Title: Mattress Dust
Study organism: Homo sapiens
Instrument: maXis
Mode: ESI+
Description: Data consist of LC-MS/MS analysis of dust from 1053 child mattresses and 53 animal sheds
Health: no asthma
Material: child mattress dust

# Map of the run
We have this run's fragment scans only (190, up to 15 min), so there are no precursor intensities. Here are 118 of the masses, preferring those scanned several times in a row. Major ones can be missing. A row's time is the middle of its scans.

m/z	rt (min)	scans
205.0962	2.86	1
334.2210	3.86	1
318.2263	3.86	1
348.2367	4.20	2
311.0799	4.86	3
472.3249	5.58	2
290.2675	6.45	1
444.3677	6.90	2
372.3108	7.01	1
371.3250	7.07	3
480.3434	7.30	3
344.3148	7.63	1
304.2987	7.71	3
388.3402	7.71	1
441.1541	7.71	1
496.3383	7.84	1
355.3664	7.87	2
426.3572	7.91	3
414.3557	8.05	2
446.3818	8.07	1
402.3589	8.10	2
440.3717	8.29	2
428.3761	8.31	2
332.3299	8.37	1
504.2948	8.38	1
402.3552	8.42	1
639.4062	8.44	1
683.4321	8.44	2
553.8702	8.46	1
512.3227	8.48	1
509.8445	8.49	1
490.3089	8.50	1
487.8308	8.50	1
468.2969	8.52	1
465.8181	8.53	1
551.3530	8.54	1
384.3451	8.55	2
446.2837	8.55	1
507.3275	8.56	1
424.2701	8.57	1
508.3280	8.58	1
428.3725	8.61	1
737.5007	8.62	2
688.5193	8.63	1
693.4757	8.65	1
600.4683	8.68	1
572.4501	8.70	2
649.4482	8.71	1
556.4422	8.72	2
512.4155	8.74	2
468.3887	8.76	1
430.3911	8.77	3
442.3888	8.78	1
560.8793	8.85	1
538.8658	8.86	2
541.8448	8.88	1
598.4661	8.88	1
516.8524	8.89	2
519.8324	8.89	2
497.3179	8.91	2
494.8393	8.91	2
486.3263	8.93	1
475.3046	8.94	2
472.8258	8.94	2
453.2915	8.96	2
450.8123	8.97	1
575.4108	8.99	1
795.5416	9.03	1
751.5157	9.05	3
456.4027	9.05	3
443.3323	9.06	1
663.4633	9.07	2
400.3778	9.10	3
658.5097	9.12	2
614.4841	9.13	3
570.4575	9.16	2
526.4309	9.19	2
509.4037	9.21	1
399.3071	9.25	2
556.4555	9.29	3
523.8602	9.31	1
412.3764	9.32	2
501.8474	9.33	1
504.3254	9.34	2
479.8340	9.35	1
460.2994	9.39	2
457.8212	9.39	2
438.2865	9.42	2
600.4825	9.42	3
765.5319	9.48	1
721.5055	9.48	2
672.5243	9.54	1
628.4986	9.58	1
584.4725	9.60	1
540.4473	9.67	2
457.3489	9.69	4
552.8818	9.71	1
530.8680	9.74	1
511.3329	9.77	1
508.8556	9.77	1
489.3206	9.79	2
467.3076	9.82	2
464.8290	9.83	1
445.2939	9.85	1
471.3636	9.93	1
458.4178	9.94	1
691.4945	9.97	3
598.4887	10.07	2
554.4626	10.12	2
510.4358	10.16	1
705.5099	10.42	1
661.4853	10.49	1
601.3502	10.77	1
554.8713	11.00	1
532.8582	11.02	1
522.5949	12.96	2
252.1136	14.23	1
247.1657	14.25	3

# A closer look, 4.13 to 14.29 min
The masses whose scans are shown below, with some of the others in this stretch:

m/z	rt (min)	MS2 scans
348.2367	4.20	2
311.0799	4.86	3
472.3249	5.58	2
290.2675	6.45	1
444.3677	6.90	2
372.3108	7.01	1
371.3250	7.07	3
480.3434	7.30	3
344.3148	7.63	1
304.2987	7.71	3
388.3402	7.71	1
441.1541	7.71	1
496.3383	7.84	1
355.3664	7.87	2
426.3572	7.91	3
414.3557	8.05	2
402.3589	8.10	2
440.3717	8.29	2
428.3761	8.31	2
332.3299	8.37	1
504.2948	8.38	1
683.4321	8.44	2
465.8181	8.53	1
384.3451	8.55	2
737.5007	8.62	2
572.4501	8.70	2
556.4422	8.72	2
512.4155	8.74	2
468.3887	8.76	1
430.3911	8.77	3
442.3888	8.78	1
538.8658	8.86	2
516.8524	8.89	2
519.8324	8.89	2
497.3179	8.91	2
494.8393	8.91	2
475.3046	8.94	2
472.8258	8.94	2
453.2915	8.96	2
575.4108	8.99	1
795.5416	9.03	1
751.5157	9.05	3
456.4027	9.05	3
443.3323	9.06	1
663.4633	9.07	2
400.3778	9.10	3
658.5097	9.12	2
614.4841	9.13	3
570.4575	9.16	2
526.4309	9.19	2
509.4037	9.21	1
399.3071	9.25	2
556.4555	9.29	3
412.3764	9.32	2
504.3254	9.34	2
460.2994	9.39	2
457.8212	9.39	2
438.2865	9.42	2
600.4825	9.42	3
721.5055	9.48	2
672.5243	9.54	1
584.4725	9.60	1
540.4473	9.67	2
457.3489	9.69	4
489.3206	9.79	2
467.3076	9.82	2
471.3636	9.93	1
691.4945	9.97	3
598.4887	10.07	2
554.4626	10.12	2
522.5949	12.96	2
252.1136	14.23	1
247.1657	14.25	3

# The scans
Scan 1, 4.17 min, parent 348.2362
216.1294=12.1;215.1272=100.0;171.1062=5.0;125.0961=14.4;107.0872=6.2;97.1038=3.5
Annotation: Low-mass fragments fit 107.0872 C8H11+. Candidate ion formulas, none certain: C17H34NO6+ 0.43.

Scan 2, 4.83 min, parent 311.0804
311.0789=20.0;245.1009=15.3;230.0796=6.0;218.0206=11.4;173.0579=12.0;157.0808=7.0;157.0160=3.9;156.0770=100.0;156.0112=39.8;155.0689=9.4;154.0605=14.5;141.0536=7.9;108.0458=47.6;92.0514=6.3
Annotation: [M+H]+ of C12H14N4O4S, probably Sulfadimethoxine, COc1cc(NS(=O)(=O)c2ccc(N)cc2)nc(OC)n1. Likely class: Benzene and substituted derivatives.
Candidates for C12H14N4O4S [M+H]+, with the chance of each: Sulfadimethoxine, COc1cc(NS(=O)(=O)c2ccc(N)cc2)nc(OC)n1, p=79%; sulphamoprine, COc1cc(OC)nc(NS(=O)(=O)c2ccc(N)cc2)n1, p=9%; Sulfadoxine, COc1ncnc(NS(=O)(=O)c2ccc(N)cc2)c1OC, p=5%; none of these, p=7%
Annotated peaks: 92.0514 C3H10NS+; 108.0458 C6H6NO+; 141.0536 C7H9O3+; 154.0605 C6H8N3O2+ from *Nc1cc(OC)nc(OC)n1; 156.0112 C6H6NO2S+ from *S(=O)(=O)c1ccc(N)cc1; 156.0770 C6H10N3O2+ from *Nc1cc(OC)nc(OC)n1; 245.1009 C12H13N4O2+ loss of H2O2S; 311.0789 precursor

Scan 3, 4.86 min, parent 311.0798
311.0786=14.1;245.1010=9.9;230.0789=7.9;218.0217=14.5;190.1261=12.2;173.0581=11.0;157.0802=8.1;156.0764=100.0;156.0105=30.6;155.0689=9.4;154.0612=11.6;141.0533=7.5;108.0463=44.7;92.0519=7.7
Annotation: [M+H]+ of C12H14N4O4S, probably Sulfadimethoxine, COc1cc(NS(=O)(=O)c2ccc(N)cc2)nc(OC)n1. Likely class: Benzene and substituted derivatives.
Candidates for C12H14N4O4S [M+H]+, with the chance of each: Sulfadimethoxine, COc1cc(NS(=O)(=O)c2ccc(N)cc2)nc(OC)n1, p=77%; sulphamoprine, COc1cc(OC)nc(NS(=O)(=O)c2ccc(N)cc2)n1, p=9%; Sulfadoxine, COc1ncnc(NS(=O)(=O)c2ccc(N)cc2)c1OC, p=5%; none of these, p=9%
Annotated peaks: 92.0519 C3H10NS+; 154.0612 C6H8N3O2+ from *Nc1cc(OC)nc(OC)n1; 156.0105 C6H6NO2S+ from *S(=O)(=O)c1ccc(N)cc1; 156.0764 C6H10N3O2+ from *Nc1cc(OC)nc(OC)n1; 245.1010 C12H13N4O2+ loss of H2O2S; 311.0786 precursor

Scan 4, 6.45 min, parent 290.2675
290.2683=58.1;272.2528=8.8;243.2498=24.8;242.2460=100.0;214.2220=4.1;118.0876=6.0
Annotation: Ion C16H36NO3+, likely [M+H]+ of C16H35NO3; structure open. Likely class: Organonitrogen compounds.
Candidates for C16H35NO3 [M+H]+, with the chance of each: N,N-bis(2-hydroxyethyl)dodecan-1-amine oxide, CCCCCCCCCCCC[N+]([O-])(CCO)CCO, p=46%; none of these, p=54%
Annotated peaks: 118.0876 C5H12NO2+; 242.2460 C15H32NO+ loss of CH4O2; 290.2683 precursor

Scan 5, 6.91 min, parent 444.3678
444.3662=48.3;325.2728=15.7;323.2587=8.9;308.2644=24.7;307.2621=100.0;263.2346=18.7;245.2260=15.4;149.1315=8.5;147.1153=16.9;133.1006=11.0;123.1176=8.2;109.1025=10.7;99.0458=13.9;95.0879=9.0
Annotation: Low-mass fragments fit 123.1176 C9H15+, 109.1025 C8H13+, 99.0458 C5H7O2+.

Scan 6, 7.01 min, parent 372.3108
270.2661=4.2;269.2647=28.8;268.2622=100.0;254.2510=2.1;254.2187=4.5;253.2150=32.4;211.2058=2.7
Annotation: Ion formula probably C21H42NO4+.
Annotated peaks: 253.2150 C16H29O2+; 268.2622 C17H34NO+

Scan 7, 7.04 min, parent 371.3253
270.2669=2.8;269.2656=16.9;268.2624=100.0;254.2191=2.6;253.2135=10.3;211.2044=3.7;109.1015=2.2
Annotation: Ion formula probably C21H43N2O3+.
Annotated peaks: 253.2135 C16H29O2+; 268.2624 C17H34NO+

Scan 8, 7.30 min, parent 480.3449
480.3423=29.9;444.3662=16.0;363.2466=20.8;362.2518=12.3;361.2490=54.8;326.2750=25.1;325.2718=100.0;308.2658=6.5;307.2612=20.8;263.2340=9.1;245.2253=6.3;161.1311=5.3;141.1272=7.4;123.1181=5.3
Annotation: Neutral losses: HCl to 444.3662. Low-mass fragments fit 123.1181 C9H15+. Candidate ion formulas, none certain: C24H51NO6P+ 0.30.

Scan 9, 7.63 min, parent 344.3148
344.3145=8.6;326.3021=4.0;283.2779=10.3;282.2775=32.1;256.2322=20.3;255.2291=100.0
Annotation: Ion formula probably C20H42NO3+.
Annotated peaks: 255.2291 C16H31O2+ loss of C4H11NO; 282.2775 C18H36NO+ loss of C2H6O2; 344.3145 precursor

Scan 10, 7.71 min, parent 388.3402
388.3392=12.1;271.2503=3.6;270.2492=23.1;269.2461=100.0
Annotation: Ion C22H46NO4+, likely [M]+ of C22H46NO4; structure open.
Candidates for C22H46NO4 [M]+, with the chance of each: CCCCCCCCCCCCCCC(=O)OCC[N+](C)(CCO)CCO (in silico), p=14%; CCCCCCCCCCCCCC(=O)OCCC[N+](C)(CCO)CCO (in silico), p=3%; none of these, p=83%
Annotated peaks: 269.2461 C17H33O2+; 388.3392 precursor

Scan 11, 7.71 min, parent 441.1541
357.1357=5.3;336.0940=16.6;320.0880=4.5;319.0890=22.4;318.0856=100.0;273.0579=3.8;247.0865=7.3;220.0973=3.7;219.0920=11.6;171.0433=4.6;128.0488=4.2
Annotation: Ion C25H21N4O4+, likely [M+H]+ of C25H20N4O4; structure open.
Candidates for C25H20N4O4 [M+H]+, with the chance of each: COc1ccccc1NC(=O)c1cc2ccccc2c(N=Nc2ccc(C(N)=O)cc2)c1O, p=35%; none of these, p=65%
Annotated peaks: 128.0488 C9H6N+; 171.0433 C11H7O2+; 219.0920 C15H11N2+; 247.0865 C16H11N2O+; 318.0856 C18H12N3O3+; 336.0940 C18H14N3O4+; 357.1357 C21H17N4O2+ loss of C4H4O2

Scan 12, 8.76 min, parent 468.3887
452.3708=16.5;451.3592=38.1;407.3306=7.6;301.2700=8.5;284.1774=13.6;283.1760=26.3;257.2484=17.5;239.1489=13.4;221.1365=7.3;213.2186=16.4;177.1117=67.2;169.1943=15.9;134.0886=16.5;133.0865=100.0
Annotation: Tentatively Hexaethylene glycol monododecyl ether, CCCCCCCCCCCCOCCOCCOCCOCCOCCOCCO or a related isomer (C24H50O7, [M+NH4]+). Likely class: Organooxygen compounds.
Annotated peaks: 169.1943 C12H25+; 213.2186 C14H29O+; 239.1489 C10H23O6+; 257.2484 C16H33O2+; 283.1760 C12H27O7+; 451.3592 C24H51O7+ loss of NH3

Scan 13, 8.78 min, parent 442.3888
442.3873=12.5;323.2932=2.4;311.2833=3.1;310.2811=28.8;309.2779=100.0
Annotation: Ion formula probably C26H52NO4+. A better scan would help confirm this.
Annotated peaks: 309.2779 C20H37O2+; 442.3873 precursor

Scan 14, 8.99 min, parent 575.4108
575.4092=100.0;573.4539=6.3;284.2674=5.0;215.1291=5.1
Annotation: Ion C29H60NaO9+, likely [M+Na]+ of C29H60O9; structure open. Likely class: Organooxygen compounds. This ion alone may not settle the call.
Annotated peaks: 215.1291 C11H19O4+; 575.4092 precursor

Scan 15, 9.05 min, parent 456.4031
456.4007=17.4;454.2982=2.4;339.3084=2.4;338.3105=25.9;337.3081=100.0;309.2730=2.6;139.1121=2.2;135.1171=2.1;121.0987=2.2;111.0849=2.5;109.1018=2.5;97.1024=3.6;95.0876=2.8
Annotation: Candidate ion formulas, none certain: C27H54NO4+ 0.61.

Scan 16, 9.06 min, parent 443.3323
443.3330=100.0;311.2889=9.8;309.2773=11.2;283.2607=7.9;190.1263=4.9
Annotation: Ion C23H48NaO6+, likely [M+Na]+ of C23H48O6; structure open. Likely class: Organooxygen compounds. This ion alone may not settle the call.
Annotated peaks: 283.2607 C18H35O2+; 443.3330 precursor

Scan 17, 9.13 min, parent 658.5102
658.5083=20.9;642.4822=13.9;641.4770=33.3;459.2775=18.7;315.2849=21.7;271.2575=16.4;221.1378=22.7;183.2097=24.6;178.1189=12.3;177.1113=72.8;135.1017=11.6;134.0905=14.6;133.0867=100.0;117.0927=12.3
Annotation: Tentatively C13-Alcohol-10-ethoxylate, CCCCCCCCCCCCCOCCOCCOCCOCCOCCOCCOCCOCCOCCOCCO or a related isomer (C33H68O11, [M+NH4]+). Likely class: Organooxygen compounds.
Candidates for C33H68O11 [M+NH4]+, with the chance of each: C13-Alcohol-10-ethoxylate, CCCCCCCCCCCCCOCCOCCOCCOCCOCCOCCOCCOCCOCCOCCO, p=41%; CC(C)CCCCCCCCCCOCCOCCOCCOCCOCCOCCOCCOCCOCCOCCO, p=4%; none of these, p=55%
Annotated peaks: 117.0927 C6H13O2+; 135.1017 C6H15O3+; 183.2097 C13H27+; 221.1378 C10H21O5+; 459.2775 C20H43O11+; 641.4770 C33H69O11+ loss of NH3; 658.5083 precursor

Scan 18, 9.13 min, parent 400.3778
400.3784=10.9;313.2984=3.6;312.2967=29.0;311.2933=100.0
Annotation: Tentatively 2-hydroxyethyl-dimethyl-(2-octadecanoyloxyethyl)azanium, CCCCCCCCCCCCCCCCCC(=O)OCC[N+](C)(C)CCO or a related isomer (C24H50NO3, [M]+).
Annotated peaks: 311.2933 C20H39O2+ loss of C4H11NO; 400.3784 precursor

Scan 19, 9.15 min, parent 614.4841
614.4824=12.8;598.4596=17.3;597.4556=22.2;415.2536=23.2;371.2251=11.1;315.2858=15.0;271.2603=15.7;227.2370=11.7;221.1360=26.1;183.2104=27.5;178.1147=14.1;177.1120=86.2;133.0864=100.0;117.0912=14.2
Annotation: Tentatively CCCCCCCCCCCCCOCCOCCOCCOCCOCCOCCOCCOCCOCCO or a related isomer (C31H64O10, [M+NH4]+). Likely class: Organooxygen compounds.
Candidates for C31H64O10 [M+NH4]+, with the chance of each: CCCCCCCCCCCCCOCCOCCOCCOCCOCCOCCOCCOCCOCCO, p=37%; CC(C)CCCCCCCCCCOCCOCCOCCOCCOCCOCCOCCOCCOCCO, p=6%; CCCCCCCCCCC(C)COCCOCCOCCOCCOCCOCCOCCOCCOCCO, p=4%; none of these, p=53%
Annotated peaks: 117.0912 C6H13O2+; 183.2104 C13H27+; 221.1360 C10H21O5+; 227.2370 C15H31O+; 271.2603 C17H35O2+; 315.2858 C19H39O3+; 371.2251 C16H35O9+; 415.2536 C18H39O10+; 597.4556 C31H65O10+ loss of NH3; 614.4824 precursor

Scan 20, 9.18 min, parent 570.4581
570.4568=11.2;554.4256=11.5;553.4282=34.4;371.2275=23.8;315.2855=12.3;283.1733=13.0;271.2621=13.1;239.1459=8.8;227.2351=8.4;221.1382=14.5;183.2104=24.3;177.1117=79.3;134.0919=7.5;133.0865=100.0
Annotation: Ion C29H64NO9+, likely [M+NH4]+ of C29H60O9; structure open. Likely class: Organooxygen compounds. A better scan would help confirm this.
Candidates for C29H60O9 [M+NH4]+, with the chance of each: CCCCCCCCCCCCCOCCOCCOCCOCCOCCOCCOCCOCCO, p=25%; CC(C)CCCCCCCCCCOCCOCCOCCOCCOCCOCCOCCOCCO, p=9%; none of these, p=66%
Annotated peaks: 183.2104 C13H27+; 221.1382 C10H21O5+; 227.2351 C15H31O+; 271.2621 C17H35O2+; 283.1733 C12H27O7+; 371.2275 C16H35O9+; 553.4282 C29H61O9+ loss of NH3; 554.4256 C28H60NO9+ loss of CH4; 570.4568 precursor

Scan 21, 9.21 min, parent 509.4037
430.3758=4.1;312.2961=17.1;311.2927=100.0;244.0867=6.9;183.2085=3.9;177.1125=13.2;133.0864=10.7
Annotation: Ion formula probably C27H57O8+. This ion alone may not settle the call. Much of the strong signal is not assigned to this ion.

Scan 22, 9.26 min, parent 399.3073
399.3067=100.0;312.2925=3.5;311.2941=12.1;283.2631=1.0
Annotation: Tentatively 2-[2-[2-(2-tridecan-7-yloxyethoxy)ethoxy]ethoxy]ethanol, CCCCCCC(CCCCCC)OCCOCCOCCOCCO or a related isomer (C21H44O5, [M+Na]+). Likely class: Organooxygen compounds. This ion alone may not settle the call.
Annotated peaks: 283.2631 C18H35O2+; 311.2941 C20H39O2+; 399.3067 precursor

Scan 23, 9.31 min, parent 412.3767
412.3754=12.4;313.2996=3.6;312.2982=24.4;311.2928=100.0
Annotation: Ion formula probably C25H50NO3+.
Candidates for C25H50NO3 [M]+, with the chance of each: 2-(4-methylmorpholin-4-ium-4-yl)ethyl octadecanoate, CCCCCCCCCCCCCCCCCC(=O)OCC[N+]1(C)CCOCC1, p=24%; none of these, p=76%
Annotated peaks: 311.2928 C20H39O2+; 412.3754 precursor

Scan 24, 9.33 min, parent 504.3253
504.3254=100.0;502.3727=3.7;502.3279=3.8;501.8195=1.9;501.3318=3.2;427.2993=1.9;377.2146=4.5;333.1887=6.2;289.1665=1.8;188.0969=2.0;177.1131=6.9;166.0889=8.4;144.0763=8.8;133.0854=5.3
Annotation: Candidate ion formulas, none certain: C29H47NO4P+ 0.54. If right, neutral C29H46NO4P, [M+H]+.

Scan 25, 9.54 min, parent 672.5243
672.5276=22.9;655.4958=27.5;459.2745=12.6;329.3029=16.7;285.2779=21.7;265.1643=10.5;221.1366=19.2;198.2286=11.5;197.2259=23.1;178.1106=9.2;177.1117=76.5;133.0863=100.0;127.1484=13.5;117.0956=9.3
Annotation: Tentatively CCCCCCCCCCCCCCOCCOCCOCCOCCOCCOCCOCCOCCOCCOCCO or a related isomer (C34H70O11, [M+NH4]+). Likely class: Organooxygen compounds.
Annotated peaks: 127.1484 C9H19+; 197.2259 C14H29+; 221.1366 C10H21O5+; 265.1643 C12H25O6+; 285.2779 C18H37O2+; 329.3029 C20H41O3+; 459.2745 C20H43O11+; 655.4958 C34H71O11+ loss of NH3; 672.5276 precursor

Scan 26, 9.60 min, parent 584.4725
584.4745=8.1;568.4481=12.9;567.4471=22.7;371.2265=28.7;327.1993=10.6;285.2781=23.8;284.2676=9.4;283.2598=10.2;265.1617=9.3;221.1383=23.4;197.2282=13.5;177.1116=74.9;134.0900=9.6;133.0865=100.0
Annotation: Tentatively CCCCCCCCCCCCCCOCCOCCOCCOCCOCCOCCOCCOCCO or a related isomer (C30H62O9, [M+NH4]+). Likely class: Organooxygen compounds.
Annotated peaks: 197.2282 C14H29+; 221.1383 C10H21O5+; 265.1617 C12H25O6+; 283.2598 C18H35O2+; 285.2781 C18H37O2+; 327.1993 C14H31O8+; 371.2265 C16H35O9+; 567.4471 C30H63O9+ loss of NH3; 568.4481 C29H62NO9+ loss of CH4; 584.4745 precursor

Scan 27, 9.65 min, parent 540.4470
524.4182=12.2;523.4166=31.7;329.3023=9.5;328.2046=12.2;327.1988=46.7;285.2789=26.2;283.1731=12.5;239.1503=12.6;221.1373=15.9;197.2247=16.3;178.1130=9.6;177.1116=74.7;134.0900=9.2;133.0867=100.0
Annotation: Ion C28H62NO8+, likely [M+NH4]+ of C28H58O8; structure open. Likely class: Organooxygen compounds. A better scan would help confirm this.
Candidates for C28H58O8 [M+NH4]+, with the chance of each: CCCCCCCCCCCCCCOCCOCCOCCOCCOCCOCCOCCO, p=36%; none of these, p=64%
Annotated peaks: 197.2247 C14H29+; 239.1503 C10H23O6+; 283.1731 C12H27O7+; 285.2789 C18H37O2+; 327.1988 C14H31O8+; 523.4166 C28H59O8+ loss of NH3

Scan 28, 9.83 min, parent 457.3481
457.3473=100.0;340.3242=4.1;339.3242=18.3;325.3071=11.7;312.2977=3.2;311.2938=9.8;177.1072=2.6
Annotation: Ion formula probably C24H50NaO6+. This ion alone may not settle the call.
Annotated peaks: 311.2938 C20H39O2+; 325.3071 C21H41O2+; 339.3242 C22H43O2+; 457.3473 precursor

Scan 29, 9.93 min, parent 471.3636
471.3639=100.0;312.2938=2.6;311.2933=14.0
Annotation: Tentatively CCCCCCCCCCCCCCCOCCOCCOCCOCCOCCO or a related isomer (C25H52O6, [M+Na]+). Likely class: Organooxygen compounds. This ion alone may not settle the call.
Annotated peaks: 311.2933 C20H39O2+; 471.3639 precursor

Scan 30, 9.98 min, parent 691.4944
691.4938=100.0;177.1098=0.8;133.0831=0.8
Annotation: Ion formula probably C35H72NaO11+. This ion alone may not settle the call.

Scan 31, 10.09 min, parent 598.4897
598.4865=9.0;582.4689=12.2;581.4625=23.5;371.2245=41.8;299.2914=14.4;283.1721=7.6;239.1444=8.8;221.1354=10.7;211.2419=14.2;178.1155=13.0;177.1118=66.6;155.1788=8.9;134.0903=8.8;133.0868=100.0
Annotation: Tentatively CCCCCCCCCCCCCCCOCCOCCOCCOCCOCCOCCOCCOCCO or a related isomer (C31H64O9, [M+NH4]+). Likely class: Organooxygen compounds.
Candidates for C31H64O9 [M+NH4]+, with the chance of each: CCCCCCCCCCCCCCCOCCOCCOCCOCCOCCOCCOCCOCCO, p=41%; none of these, p=59%
Annotated peaks: 155.1788 C11H23+; 211.2419 C15H31+; 239.1444 C17H19O+; 299.2914 C19H39O2+; 371.2245 C16H35O9+; 581.4625 C31H65O9+ loss of NH3; 598.4865 precursor

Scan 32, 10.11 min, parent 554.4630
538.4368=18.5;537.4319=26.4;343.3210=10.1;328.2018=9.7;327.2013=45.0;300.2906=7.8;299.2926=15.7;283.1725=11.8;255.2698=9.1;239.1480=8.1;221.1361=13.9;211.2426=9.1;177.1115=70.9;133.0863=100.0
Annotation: Tentatively CCCCCCCCCCCCCCCOCCOCCOCCOCCOCCOCCOCCO or a related isomer (C29H60O8, [M+NH4]+). Likely class: Organooxygen compounds.
Annotated peaks: 211.2426 C15H31+; 239.1480 C10H23O6+; 255.2698 C17H35O+; 283.1725 C12H27O7+; 299.2926 C19H39O2+; 300.2906 C18H38NO2+; 327.2013 C14H31O8+; 537.4319 C29H61O8+ loss of NH3; 538.4368 C28H60NO8+ loss of CH4

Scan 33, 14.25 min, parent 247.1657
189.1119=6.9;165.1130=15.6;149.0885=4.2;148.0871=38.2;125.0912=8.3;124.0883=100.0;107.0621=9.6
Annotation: Ion formula probably C12H19N6+.
Annotated peaks: 107.0621 C6H7N2+; 124.0883 C6H10N3+; 148.0871 C8H10N3+ loss of C4H9N3; 165.1130 C8H13N4+ loss of C4H6N2; 189.1119 C10H13N4+ loss of C2H6N2

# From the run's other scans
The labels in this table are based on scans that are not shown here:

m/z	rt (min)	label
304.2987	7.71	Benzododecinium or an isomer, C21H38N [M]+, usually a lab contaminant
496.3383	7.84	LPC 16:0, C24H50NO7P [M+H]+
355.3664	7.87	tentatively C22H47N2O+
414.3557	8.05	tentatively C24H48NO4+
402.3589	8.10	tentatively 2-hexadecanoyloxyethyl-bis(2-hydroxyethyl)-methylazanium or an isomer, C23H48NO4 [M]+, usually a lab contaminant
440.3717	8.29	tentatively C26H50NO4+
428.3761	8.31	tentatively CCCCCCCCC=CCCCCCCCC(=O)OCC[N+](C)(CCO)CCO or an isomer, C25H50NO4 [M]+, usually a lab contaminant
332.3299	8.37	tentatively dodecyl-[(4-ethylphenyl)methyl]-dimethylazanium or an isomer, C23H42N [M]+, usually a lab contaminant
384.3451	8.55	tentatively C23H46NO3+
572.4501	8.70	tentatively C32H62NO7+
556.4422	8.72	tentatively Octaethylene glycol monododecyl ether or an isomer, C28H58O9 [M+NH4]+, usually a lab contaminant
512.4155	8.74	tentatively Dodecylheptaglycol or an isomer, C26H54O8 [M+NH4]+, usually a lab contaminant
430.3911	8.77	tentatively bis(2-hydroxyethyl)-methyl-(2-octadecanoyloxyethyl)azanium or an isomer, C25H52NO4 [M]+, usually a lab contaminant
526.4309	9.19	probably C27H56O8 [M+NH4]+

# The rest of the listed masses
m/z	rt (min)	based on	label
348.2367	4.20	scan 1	not assigned
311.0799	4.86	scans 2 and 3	likely Sulfadimethoxine, C12H14N4O4S [M+H]+, often an added standard
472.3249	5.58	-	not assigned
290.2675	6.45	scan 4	probably C16H35NO3 [M+H]+
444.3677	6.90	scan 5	not assigned
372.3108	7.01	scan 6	tentatively C21H42NO4+
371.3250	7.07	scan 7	tentatively C21H43N2O3+
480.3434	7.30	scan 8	not assigned
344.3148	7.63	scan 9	tentatively C20H42NO3+
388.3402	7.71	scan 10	probably C22H46NO4 [M]+
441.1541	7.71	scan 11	probably C25H20N4O4 [M+H]+
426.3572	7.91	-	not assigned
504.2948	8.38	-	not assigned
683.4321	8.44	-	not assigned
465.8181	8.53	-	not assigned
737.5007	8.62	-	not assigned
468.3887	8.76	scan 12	tentatively Hexaethylene glycol monododecyl ether or an isomer, C24H50O7 [M+NH4]+, usually a lab contaminant
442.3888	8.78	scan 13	tentatively C26H52NO4+
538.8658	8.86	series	likely an ethoxylated polymer, in a series with steps of C2H4O
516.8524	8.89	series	likely an ethoxylated polymer, in a series with steps of C2H4O
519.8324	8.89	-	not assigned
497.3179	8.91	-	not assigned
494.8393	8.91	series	likely an ethoxylated polymer, in a series with steps of C2H4O
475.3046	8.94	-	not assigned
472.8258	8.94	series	likely an ethoxylated polymer, in a series with steps of C2H4O
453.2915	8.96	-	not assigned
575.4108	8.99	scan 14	probably C29H60O9 [M+Na]+
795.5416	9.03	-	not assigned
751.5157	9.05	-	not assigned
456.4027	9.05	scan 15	not assigned
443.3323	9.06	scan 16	probably C23H48O6 [M+Na]+
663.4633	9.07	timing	probably [M+Na]+ of the molecule that gives 658.5097 (tentatively C13-Alcohol-10-ethoxylate or an isomer), usually a lab contaminant
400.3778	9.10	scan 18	tentatively 2-hydroxyethyl-dimethyl-(2-octadecanoyloxyethyl)azanium or an isomer, C24H50NO3 [M]+, usually a lab contaminant
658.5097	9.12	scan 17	tentatively C13-Alcohol-10-ethoxylate or an isomer, C33H68O11 [M+NH4]+, usually a lab contaminant
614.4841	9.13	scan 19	tentatively CCCCCCCCCCCCCOCCOCCOCCOCCOCCOCCOCCOCCOCCO or an isomer, C31H64O10 [M+NH4]+, usually a lab contaminant
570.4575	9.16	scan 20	probably C29H60O9 [M+NH4]+
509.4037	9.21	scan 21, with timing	probably [M+H]+ of the molecule that gives 526.4309 (C27H56O8)
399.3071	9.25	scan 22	tentatively 2-[2-[2-(2-tridecan-7-yloxyethoxy)ethoxy]ethoxy]ethanol or an isomer, C21H44O5 [M+Na]+, usually a lab contaminant
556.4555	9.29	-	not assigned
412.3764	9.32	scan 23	tentatively C25H50NO3+
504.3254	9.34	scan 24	not assigned
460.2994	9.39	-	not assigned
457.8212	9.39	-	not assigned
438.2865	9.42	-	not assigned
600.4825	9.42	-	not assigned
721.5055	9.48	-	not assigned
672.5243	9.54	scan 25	tentatively CCCCCCCCCCCCCCOCCOCCOCCOCCOCCOCCOCCOCCOCCOCCO or an isomer, C34H70O11 [M+NH4]+, usually a lab contaminant
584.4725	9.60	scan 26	tentatively CCCCCCCCCCCCCCOCCOCCOCCOCCOCCOCCOCCOCCO or an isomer, C30H62O9 [M+NH4]+, usually a lab contaminant
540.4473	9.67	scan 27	probably C28H58O8 [M+NH4]+
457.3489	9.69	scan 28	tentatively C24H50NaO6+
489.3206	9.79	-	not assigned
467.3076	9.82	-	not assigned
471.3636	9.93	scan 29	tentatively CCCCCCCCCCCCCCCOCCOCCOCCOCCOCCO or an isomer, C25H52O6 [M+Na]+, usually a lab contaminant
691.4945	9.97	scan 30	tentatively C35H72NaO11+
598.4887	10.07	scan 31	tentatively CCCCCCCCCCCCCCCOCCOCCOCCOCCOCCOCCOCCOCCO or an isomer, C31H64O9 [M+NH4]+, usually a lab contaminant
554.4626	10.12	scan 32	tentatively CCCCCCCCCCCCCCCOCCOCCOCCOCCOCCOCCOCCO or an isomer, C29H60O8 [M+NH4]+, usually a lab contaminant
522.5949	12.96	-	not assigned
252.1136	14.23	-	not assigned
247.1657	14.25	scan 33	tentatively C12H19N6+

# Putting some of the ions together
- At 9.12 min, 2 masses probably come from one molecule, tentatively C13-Alcohol-10-ethoxylate or an isomer (C33H68O11), usually a lab contaminant: 658.5097 [M+NH4]+ and 663.4633 [M+Na]+.
- At 9.19 min, 2 masses probably come from one molecule, C27H56O8: 526.4309 [M+NH4]+ and 509.4037 [M+H]+.